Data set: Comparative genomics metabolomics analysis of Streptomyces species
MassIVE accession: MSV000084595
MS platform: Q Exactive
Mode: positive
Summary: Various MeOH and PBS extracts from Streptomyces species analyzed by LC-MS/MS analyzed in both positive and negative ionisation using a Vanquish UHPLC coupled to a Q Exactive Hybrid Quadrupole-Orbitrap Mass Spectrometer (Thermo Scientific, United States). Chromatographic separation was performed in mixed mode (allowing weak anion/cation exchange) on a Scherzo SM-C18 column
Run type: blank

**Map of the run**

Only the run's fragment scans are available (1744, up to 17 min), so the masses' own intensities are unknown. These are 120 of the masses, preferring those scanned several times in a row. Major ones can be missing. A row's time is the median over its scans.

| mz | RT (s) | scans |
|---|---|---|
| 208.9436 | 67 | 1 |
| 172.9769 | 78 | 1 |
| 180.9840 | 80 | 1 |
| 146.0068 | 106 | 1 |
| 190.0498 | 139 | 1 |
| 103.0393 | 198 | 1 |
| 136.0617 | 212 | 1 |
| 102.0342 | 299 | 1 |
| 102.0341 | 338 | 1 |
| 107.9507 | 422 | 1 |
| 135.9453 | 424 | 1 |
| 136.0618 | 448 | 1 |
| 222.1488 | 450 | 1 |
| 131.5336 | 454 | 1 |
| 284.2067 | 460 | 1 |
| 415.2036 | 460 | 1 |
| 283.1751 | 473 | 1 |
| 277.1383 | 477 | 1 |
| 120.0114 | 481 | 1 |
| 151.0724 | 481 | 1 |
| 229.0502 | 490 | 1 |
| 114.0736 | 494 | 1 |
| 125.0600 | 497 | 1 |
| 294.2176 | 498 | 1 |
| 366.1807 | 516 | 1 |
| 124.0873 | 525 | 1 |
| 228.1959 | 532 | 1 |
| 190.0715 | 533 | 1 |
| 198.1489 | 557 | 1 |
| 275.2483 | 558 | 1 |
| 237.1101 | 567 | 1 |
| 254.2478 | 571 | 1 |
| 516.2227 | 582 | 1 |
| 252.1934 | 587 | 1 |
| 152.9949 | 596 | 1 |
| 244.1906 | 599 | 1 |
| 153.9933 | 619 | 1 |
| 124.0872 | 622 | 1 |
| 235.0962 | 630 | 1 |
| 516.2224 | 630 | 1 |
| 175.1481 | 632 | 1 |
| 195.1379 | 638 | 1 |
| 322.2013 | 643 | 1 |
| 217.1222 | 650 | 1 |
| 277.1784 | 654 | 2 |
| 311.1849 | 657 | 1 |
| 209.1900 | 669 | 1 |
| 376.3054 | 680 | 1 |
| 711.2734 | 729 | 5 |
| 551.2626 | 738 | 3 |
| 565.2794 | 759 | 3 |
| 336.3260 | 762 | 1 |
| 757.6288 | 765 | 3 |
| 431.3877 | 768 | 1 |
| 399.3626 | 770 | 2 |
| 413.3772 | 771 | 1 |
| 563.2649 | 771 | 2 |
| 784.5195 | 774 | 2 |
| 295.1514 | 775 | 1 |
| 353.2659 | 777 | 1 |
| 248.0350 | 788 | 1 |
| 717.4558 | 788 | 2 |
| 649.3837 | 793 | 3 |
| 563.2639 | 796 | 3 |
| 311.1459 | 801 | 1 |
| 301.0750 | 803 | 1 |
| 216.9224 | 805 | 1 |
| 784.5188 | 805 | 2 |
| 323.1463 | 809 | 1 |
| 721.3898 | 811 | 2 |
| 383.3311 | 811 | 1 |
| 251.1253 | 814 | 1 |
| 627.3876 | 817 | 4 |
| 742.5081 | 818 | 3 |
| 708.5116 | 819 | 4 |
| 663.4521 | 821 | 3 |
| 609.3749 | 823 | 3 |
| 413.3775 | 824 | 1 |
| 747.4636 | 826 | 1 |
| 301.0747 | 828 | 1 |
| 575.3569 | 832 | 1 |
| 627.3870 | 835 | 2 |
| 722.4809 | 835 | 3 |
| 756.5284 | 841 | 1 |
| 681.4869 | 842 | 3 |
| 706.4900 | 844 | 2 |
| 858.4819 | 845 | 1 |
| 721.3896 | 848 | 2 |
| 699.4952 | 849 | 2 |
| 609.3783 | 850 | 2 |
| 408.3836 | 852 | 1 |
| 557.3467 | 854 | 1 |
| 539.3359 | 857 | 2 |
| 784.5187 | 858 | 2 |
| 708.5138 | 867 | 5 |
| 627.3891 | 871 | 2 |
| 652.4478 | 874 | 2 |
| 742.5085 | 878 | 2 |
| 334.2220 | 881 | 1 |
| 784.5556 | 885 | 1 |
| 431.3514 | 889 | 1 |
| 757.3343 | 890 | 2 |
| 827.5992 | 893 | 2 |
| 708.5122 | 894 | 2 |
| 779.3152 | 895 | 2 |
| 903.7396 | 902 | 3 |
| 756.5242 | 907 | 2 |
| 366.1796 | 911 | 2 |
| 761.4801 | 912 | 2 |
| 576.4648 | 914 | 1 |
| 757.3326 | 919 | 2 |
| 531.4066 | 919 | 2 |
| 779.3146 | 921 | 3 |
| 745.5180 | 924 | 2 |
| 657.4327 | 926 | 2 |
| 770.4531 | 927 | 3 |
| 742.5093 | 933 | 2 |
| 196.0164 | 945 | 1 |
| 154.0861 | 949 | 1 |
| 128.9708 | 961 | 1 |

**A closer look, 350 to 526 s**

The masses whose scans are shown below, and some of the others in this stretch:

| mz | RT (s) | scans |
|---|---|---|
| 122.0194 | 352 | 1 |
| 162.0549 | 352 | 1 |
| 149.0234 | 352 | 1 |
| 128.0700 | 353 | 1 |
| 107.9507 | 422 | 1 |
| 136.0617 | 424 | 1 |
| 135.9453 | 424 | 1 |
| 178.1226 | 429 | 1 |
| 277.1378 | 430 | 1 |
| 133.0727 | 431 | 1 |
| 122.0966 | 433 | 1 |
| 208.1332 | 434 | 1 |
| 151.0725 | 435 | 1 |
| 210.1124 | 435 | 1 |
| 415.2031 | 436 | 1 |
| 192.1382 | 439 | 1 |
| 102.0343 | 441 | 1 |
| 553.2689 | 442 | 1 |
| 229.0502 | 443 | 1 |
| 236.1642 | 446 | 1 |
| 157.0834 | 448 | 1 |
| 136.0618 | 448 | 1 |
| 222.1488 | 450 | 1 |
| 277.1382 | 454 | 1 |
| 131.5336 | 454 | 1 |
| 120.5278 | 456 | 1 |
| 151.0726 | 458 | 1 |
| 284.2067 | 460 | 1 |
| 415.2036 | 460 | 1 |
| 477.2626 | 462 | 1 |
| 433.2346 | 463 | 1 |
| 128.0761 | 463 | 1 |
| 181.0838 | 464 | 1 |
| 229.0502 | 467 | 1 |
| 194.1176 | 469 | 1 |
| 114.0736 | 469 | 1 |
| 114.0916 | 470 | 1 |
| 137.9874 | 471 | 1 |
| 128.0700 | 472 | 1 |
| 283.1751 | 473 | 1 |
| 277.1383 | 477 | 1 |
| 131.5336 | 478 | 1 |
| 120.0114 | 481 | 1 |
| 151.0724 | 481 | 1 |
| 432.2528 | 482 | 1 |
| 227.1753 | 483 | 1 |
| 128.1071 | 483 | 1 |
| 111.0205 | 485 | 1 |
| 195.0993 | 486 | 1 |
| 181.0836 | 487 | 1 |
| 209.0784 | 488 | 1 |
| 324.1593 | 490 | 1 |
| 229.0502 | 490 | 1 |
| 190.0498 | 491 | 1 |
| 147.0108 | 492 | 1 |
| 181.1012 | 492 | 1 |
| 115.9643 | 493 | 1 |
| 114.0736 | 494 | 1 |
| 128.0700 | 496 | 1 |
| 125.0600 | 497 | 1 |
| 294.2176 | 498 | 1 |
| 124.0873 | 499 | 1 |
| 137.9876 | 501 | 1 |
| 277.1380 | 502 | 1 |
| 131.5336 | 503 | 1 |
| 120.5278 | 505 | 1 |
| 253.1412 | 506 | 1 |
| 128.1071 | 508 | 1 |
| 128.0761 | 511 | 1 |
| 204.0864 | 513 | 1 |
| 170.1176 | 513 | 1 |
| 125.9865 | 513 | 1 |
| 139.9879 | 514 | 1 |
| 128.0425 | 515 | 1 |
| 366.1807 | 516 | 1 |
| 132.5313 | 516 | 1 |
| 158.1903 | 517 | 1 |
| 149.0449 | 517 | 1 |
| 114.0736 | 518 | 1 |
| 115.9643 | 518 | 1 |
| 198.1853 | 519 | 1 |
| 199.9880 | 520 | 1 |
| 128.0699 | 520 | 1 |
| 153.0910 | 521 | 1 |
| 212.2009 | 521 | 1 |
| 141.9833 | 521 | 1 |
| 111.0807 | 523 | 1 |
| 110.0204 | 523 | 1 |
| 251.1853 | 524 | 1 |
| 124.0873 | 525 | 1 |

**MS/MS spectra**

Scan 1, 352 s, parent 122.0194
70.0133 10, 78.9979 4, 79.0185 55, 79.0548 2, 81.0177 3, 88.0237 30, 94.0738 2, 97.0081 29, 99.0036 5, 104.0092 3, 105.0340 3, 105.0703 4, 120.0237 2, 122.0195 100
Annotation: No confident match or formula.

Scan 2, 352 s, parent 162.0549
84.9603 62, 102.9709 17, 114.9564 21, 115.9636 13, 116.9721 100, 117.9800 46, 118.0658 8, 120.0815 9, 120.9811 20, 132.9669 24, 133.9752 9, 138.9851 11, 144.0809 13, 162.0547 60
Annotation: Ion formula probably C9H8NO2+. Much of the strong signal is not assigned to this ion.

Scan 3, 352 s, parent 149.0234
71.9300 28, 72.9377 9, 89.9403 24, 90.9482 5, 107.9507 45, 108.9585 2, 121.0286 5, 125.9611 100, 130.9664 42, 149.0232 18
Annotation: Likely inorganic or metal-containing ion.

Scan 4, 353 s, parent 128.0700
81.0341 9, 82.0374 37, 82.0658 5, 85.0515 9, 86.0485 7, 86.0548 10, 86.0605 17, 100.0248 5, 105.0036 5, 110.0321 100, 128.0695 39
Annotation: Precursor loses C2H2O to 86.0605. Small ions: 86.0605 C4H8NO+, 81.0341 C5H5O+.

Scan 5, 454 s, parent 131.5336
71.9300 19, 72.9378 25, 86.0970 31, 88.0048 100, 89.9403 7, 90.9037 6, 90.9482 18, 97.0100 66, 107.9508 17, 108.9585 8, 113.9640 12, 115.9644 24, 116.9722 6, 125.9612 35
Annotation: Likely inorganic or metal-containing ion. A better scan would help confirm this.

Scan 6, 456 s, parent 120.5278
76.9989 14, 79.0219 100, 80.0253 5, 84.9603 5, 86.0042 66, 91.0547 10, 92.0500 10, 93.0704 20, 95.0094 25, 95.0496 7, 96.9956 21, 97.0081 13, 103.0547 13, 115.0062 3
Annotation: Unassigned.

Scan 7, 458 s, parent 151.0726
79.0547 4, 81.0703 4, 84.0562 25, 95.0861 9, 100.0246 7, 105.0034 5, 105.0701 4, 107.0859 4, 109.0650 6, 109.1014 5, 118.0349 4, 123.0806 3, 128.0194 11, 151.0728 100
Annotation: Small ions: 109.0650 C7H9O+, 95.0861 C7H11+, 84.0562 C3H6N3+, 81.0703 C6H9+, 79.0547 C6H7+.

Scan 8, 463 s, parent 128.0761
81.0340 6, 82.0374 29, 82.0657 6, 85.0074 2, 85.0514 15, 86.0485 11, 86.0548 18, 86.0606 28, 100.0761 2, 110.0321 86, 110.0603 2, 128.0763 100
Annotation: Not annotated.

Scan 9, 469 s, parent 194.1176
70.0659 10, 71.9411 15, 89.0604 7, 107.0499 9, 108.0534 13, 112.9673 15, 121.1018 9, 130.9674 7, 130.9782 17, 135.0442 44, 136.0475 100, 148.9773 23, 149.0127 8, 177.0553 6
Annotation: C11H16NO2+; most likely C11H15NO2 as [M+H]+. No structure assigned. Much of the strong signal is not assigned to this ion.

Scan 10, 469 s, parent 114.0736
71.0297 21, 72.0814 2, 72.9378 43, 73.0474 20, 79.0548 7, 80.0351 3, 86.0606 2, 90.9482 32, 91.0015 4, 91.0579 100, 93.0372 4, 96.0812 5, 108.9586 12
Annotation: No annotation.

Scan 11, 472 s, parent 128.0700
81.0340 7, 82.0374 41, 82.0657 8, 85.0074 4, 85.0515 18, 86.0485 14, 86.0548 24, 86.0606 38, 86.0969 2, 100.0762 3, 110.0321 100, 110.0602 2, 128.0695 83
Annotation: Precursor loses C2H2O to 86.0606. Small ions: 86.0606 C4H8NO+, 82.0657 C5H8N+, 81.0340 C5H5O+.

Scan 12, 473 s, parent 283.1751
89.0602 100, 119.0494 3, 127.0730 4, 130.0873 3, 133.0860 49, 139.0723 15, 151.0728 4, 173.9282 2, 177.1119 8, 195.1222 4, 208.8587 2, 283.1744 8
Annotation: Likely Hexaethylene glycol, OCCOCCOCCOCCOCCOCCO (C12H26O7, [M+H]+).
Peak assignments: m/z 283.1744 C12H27O7+ (precursor); m/z 177.1119 C8H17O4+ from *CCOCCOCCOCCO; m/z 133.0860 C6H13O3+ from *CCOCCOCCO; m/z 89.0602 C4H9O2+ from *CCOCCO
Candidates for C12H26O7 [M+H]+, with the chance of each: Hexaethylene glycol, OCCOCCOCCOCCOCCOCCO (81%); not listed (19%)

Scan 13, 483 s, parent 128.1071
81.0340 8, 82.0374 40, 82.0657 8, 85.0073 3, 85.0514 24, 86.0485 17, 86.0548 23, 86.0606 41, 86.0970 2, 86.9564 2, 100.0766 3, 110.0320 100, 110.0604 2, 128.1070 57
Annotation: Ion formula probably C7H14NO+.

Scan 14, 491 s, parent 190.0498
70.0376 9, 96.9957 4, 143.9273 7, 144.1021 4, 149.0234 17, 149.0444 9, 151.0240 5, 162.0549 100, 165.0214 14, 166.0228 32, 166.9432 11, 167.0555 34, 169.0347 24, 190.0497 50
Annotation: Tentatively Kynurenic acid, O=C(O)c1cc(=O)c2ccccc2[nH]1 (C10H7NO3, [M+H]+).
Peak assignments: m/z 190.0497 C10H8NO3+ (precursor); m/z 162.0549 C9H8NO2+ loss of CO; m/z 149.0234 C8H5O3+ loss of C2H3N
Candidates for C10H7NO3 [M+H]+, with the chance of each: Kynurenic acid, O=C(O)c1cc(=O)c2ccccc2[nH]1 (57%); (8-hydroxyquinolin-2-yl) formate, O=COc1ccc2cccc(O)c2n1 (14%); 8-amino-4-hydroxynaphthalene-1,2-dione, Nc1cccc2c1C(=O)C(=O)C=C2O (5%); not listed (24%)

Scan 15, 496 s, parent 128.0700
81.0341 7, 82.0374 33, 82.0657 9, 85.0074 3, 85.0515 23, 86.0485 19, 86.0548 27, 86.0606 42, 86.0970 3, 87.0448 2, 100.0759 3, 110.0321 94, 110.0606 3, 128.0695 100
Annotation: Precursor loses C2H2O to 86.0606. Small ions: 86.0606 C4H8NO+, 82.0657 C5H8N+, 81.0341 C5H5O+.

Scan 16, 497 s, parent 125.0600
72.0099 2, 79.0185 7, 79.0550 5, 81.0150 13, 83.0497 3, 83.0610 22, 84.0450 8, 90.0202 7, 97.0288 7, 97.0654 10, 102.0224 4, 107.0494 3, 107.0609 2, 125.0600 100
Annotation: Ion formula probably C7H9O2+.

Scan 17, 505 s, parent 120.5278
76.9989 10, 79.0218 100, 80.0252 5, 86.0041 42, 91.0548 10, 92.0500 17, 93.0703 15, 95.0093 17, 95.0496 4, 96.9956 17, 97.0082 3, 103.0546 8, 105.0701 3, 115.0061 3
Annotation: No annotation.

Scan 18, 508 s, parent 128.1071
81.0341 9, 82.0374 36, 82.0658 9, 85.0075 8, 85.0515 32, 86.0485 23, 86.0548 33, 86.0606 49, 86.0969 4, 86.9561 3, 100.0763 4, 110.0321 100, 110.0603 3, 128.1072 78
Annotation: Ion formula probably C7H14NO+.

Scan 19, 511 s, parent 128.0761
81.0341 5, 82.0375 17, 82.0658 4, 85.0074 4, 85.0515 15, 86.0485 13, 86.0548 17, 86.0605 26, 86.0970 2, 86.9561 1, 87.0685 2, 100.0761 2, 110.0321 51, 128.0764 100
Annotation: Not annotated.

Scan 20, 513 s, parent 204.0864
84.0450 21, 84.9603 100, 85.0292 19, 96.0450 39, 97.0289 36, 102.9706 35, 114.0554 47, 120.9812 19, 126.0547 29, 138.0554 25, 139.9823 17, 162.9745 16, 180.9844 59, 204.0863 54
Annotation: Composition C8H14NO5+; not identified further.

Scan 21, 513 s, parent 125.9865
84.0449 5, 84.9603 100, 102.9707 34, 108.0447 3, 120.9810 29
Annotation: Reads as calcium adduct ion (CaC3H4NO2+).

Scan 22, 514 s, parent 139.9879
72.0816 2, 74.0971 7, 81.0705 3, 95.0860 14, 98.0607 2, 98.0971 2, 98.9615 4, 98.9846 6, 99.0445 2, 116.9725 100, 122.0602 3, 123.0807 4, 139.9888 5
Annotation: Likely inorganic or metal-containing ion. A better scan would help confirm this.

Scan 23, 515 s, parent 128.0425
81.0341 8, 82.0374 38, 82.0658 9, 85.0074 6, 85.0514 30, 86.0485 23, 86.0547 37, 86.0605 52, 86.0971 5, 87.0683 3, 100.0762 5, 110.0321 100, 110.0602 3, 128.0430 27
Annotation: Precursor loses H2O to 110.0321, CH2O2 to 82.0374.

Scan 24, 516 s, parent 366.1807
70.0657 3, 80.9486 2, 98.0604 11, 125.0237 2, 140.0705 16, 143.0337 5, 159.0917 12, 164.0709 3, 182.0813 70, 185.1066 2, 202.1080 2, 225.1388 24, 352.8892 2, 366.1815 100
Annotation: Formula candidates: C21H24N3O3+ 0.80. The first would be C21H23N3O3 as [M+H]+. If C21H24N3O3+: fragment formulas: 225.1388 C15H17N2+, 182.0813 C9H12NO3+, 164.0709 C9H10NO2+, 159.0917 C10H11N2+, 140.0705 C7H10NO2+, 98.0604 C5H8NO+.

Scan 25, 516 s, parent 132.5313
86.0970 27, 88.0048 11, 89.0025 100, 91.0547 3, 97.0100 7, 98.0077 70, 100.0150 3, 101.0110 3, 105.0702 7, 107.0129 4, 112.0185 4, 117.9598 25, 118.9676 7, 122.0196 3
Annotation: Unassigned.

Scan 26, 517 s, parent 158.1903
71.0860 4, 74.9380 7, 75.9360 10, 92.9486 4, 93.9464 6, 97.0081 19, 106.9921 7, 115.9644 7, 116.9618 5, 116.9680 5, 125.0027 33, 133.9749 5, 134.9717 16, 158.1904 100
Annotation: Small ions: 71.0860 C5H11+.

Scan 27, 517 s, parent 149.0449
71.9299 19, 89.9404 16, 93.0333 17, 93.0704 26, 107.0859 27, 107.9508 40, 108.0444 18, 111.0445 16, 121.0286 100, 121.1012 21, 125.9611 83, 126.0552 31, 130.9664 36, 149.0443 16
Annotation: Small ions: 126.0552 C6H8NO2+, 111.0445 C6H7O2+.

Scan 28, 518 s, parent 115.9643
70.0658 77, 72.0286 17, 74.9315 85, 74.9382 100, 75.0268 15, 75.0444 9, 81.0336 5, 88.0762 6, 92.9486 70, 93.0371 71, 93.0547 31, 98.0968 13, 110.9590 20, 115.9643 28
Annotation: Likely inorganic or metal-containing ion. A better scan would help confirm this.

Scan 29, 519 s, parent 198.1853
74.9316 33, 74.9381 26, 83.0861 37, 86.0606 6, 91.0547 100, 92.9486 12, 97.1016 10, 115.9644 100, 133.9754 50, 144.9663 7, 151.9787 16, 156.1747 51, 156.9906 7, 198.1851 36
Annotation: Ion formula probably C12H24NO+. This spectrum alone may not be enough to confirm it. Much of the strong signal is not assigned to this ion.

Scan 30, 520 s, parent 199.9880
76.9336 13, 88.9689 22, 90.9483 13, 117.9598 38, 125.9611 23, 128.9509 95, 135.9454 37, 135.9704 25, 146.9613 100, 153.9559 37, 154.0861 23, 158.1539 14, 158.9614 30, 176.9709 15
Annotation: Likely inorganic or metal-containing ion.

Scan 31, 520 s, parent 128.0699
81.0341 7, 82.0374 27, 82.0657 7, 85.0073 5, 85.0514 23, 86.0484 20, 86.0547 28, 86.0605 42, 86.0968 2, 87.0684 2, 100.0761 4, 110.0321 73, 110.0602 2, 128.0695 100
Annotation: Precursor loses C2H2O to 86.0605. Small ions: 86.0605 C4H8NO+, 82.0657 C5H8N+, 81.0341 C5H5O+.

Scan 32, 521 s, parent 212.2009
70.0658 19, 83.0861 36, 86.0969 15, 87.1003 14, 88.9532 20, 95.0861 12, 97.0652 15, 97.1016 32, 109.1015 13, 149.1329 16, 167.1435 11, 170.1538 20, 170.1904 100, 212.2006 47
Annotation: C13H26NO+; most likely C13H25NO as [M+H]+. No structure assigned.
Peak assignments: m/z 212.2006 C13H26NO+ (precursor); m/z 170.1904 C11H24N+ loss of C2H2O; m/z 170.1538 C10H20NO+ loss of C3H6; m/z 167.1435 C11H19O+ loss of C2H7N; m/z 149.1329 C11H17+; m/z 109.1015 C8H13+; m/z 97.1016 C7H13+; m/z 97.0652 C6H9O+; m/z 95.0861 C7H11+; m/z 86.0969 C5H12N+; m/z 83.0861 C6H11+; m/z 70.0658 C4H8N+
Candidates for C13H25NO [M+H]+, with the chance of each: N-undec-10-enylacetamide, C=CCCCCCCCCCNC(C)=O (15%); not listed (85%)

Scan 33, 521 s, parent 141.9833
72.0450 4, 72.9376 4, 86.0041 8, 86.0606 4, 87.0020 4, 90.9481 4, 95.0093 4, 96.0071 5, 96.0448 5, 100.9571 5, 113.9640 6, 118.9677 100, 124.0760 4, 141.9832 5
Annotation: Likely inorganic or metal-containing ion.

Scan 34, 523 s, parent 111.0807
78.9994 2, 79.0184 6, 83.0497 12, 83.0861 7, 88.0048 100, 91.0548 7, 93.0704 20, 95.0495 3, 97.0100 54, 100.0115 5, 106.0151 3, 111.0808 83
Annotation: Composition C7H11O+; not identified further. Possibly formed in the source. Much of the strong signal is not assigned to this ion.

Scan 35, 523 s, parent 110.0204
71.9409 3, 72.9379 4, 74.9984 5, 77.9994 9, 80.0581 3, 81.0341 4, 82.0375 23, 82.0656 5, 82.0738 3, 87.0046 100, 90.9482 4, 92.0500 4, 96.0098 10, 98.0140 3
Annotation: Likely inorganic or metal-containing ion. A better scan would help confirm this.

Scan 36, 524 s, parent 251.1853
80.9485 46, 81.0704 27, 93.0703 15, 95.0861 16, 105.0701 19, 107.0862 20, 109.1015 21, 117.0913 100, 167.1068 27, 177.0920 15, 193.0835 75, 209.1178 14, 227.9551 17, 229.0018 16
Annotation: Ion formula probably C12H27O5+. A better scan would help confirm this.
Peak assignments: m/z 167.1068 C10H15O2+; m/z 117.0913 C6H13O2+; m/z 109.1015 C8H13+; m/z 107.0862 C8H11+; m/z 105.0701 C8H9+; m/z 95.0861 C7H11+; m/z 93.0703 C7H9+; m/z 81.0704 C6H9+

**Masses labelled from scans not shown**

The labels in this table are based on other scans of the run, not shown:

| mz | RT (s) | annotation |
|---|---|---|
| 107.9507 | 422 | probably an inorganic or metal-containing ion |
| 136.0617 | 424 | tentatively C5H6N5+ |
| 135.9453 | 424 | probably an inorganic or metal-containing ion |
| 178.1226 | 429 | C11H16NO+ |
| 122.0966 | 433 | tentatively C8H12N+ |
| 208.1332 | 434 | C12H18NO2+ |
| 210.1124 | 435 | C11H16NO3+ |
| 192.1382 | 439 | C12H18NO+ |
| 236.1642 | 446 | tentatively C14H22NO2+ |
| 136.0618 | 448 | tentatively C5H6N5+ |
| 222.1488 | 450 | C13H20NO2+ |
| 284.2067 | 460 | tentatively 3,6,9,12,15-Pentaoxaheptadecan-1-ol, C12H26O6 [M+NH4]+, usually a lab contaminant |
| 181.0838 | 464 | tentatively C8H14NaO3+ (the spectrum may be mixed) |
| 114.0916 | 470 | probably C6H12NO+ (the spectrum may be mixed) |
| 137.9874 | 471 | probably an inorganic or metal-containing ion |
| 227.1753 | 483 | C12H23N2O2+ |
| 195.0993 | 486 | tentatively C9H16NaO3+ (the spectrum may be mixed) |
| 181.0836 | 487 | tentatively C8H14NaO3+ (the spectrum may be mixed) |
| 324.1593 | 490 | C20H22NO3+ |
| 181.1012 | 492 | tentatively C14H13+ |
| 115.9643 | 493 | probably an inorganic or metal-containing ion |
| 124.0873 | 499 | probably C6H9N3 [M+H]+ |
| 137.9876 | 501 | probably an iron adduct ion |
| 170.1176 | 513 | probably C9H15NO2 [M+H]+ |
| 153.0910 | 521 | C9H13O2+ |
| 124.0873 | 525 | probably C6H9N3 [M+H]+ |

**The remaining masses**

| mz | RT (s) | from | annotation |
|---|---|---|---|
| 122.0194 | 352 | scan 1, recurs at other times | unlabelled (perhaps background, or a peak's tail) |
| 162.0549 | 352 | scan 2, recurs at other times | tentatively C9H8NO2+ (the spectrum may be mixed) (perhaps background, or a peak's tail) |
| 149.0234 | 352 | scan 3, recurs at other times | probably an inorganic or metal-containing ion (perhaps background, or a peak's tail) |
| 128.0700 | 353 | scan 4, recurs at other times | unlabelled (perhaps background, or a peak's tail) |
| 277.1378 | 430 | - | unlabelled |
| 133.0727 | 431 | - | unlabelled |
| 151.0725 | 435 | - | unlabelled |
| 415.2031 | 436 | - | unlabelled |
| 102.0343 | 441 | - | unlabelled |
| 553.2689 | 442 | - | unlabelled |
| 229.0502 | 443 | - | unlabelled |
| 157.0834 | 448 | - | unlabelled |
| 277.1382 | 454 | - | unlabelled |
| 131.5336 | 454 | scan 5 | probably an inorganic or metal-containing ion |
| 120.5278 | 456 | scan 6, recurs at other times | unlabelled (perhaps background, or a peak's tail) |
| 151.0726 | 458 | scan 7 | unlabelled |
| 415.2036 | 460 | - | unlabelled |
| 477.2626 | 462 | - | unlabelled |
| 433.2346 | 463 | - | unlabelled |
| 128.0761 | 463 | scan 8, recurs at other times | unlabelled (perhaps background, or a peak's tail) |
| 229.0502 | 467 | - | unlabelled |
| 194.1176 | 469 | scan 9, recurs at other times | probably C11H15NO2 [M+H]+ (the spectrum may be mixed) (perhaps background, or a peak's tail) |
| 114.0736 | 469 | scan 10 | unlabelled |
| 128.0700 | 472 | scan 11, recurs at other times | unlabelled (perhaps background, or a peak's tail) |
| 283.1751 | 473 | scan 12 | likely Hexaethylene glycol, C12H26O7 [M+H]+, usually a lab contaminant |
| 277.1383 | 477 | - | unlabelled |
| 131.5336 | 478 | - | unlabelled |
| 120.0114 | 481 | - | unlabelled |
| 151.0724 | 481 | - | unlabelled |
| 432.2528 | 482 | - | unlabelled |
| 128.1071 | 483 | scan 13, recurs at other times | tentatively C7H14NO+ (perhaps background, or a peak's tail) |
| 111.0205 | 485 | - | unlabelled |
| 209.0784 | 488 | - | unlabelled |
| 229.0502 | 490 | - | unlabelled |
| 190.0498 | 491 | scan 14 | tentatively Kynurenic acid, C10H7NO3 [M+H]+ |
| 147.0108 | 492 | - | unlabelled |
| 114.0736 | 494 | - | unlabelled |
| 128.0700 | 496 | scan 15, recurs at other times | unlabelled (perhaps background, or a peak's tail) |
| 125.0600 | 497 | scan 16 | tentatively C7H9O2+ |
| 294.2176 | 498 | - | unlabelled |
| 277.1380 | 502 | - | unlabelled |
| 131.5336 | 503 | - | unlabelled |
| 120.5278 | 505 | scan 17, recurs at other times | unlabelled (perhaps background, or a peak's tail) |
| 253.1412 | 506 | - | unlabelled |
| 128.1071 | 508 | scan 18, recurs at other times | tentatively C7H14NO+ (perhaps background, or a peak's tail) |
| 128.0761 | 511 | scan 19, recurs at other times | unlabelled (perhaps background, or a peak's tail) |
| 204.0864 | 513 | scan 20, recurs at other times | probably C8H14NO5+ (perhaps background, or a peak's tail) |
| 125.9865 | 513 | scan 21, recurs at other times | probably a calcium adduct ion (perhaps background, or a peak's tail) |
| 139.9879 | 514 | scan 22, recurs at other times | probably an inorganic or metal-containing ion (perhaps background, or a peak's tail) |
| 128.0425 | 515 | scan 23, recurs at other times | unlabelled (perhaps background, or a peak's tail) |
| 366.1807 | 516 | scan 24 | unlabelled |
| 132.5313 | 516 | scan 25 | unlabelled |
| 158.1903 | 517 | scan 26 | unlabelled |
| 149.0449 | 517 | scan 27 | unlabelled |
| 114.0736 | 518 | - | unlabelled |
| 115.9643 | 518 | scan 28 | probably an inorganic or metal-containing ion |
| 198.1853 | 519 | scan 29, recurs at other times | tentatively C12H24NO+ (the spectrum may be mixed) (perhaps background, or a peak's tail) |
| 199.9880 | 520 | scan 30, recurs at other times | probably an inorganic or metal-containing ion (perhaps background, or a peak's tail) |
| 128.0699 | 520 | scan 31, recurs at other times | unlabelled (perhaps background, or a peak's tail) |
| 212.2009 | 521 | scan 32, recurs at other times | probably C13H25NO [M+H]+ (perhaps background, or a peak's tail) |
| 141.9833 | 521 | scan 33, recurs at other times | probably an inorganic or metal-containing ion (perhaps background, or a peak's tail) |
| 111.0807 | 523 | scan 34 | probably C7H11O+ (the spectrum may be mixed) |
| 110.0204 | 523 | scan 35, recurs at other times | probably an inorganic or metal-containing ion (perhaps background, or a peak's tail) |
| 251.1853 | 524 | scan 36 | tentatively C12H27O5+ |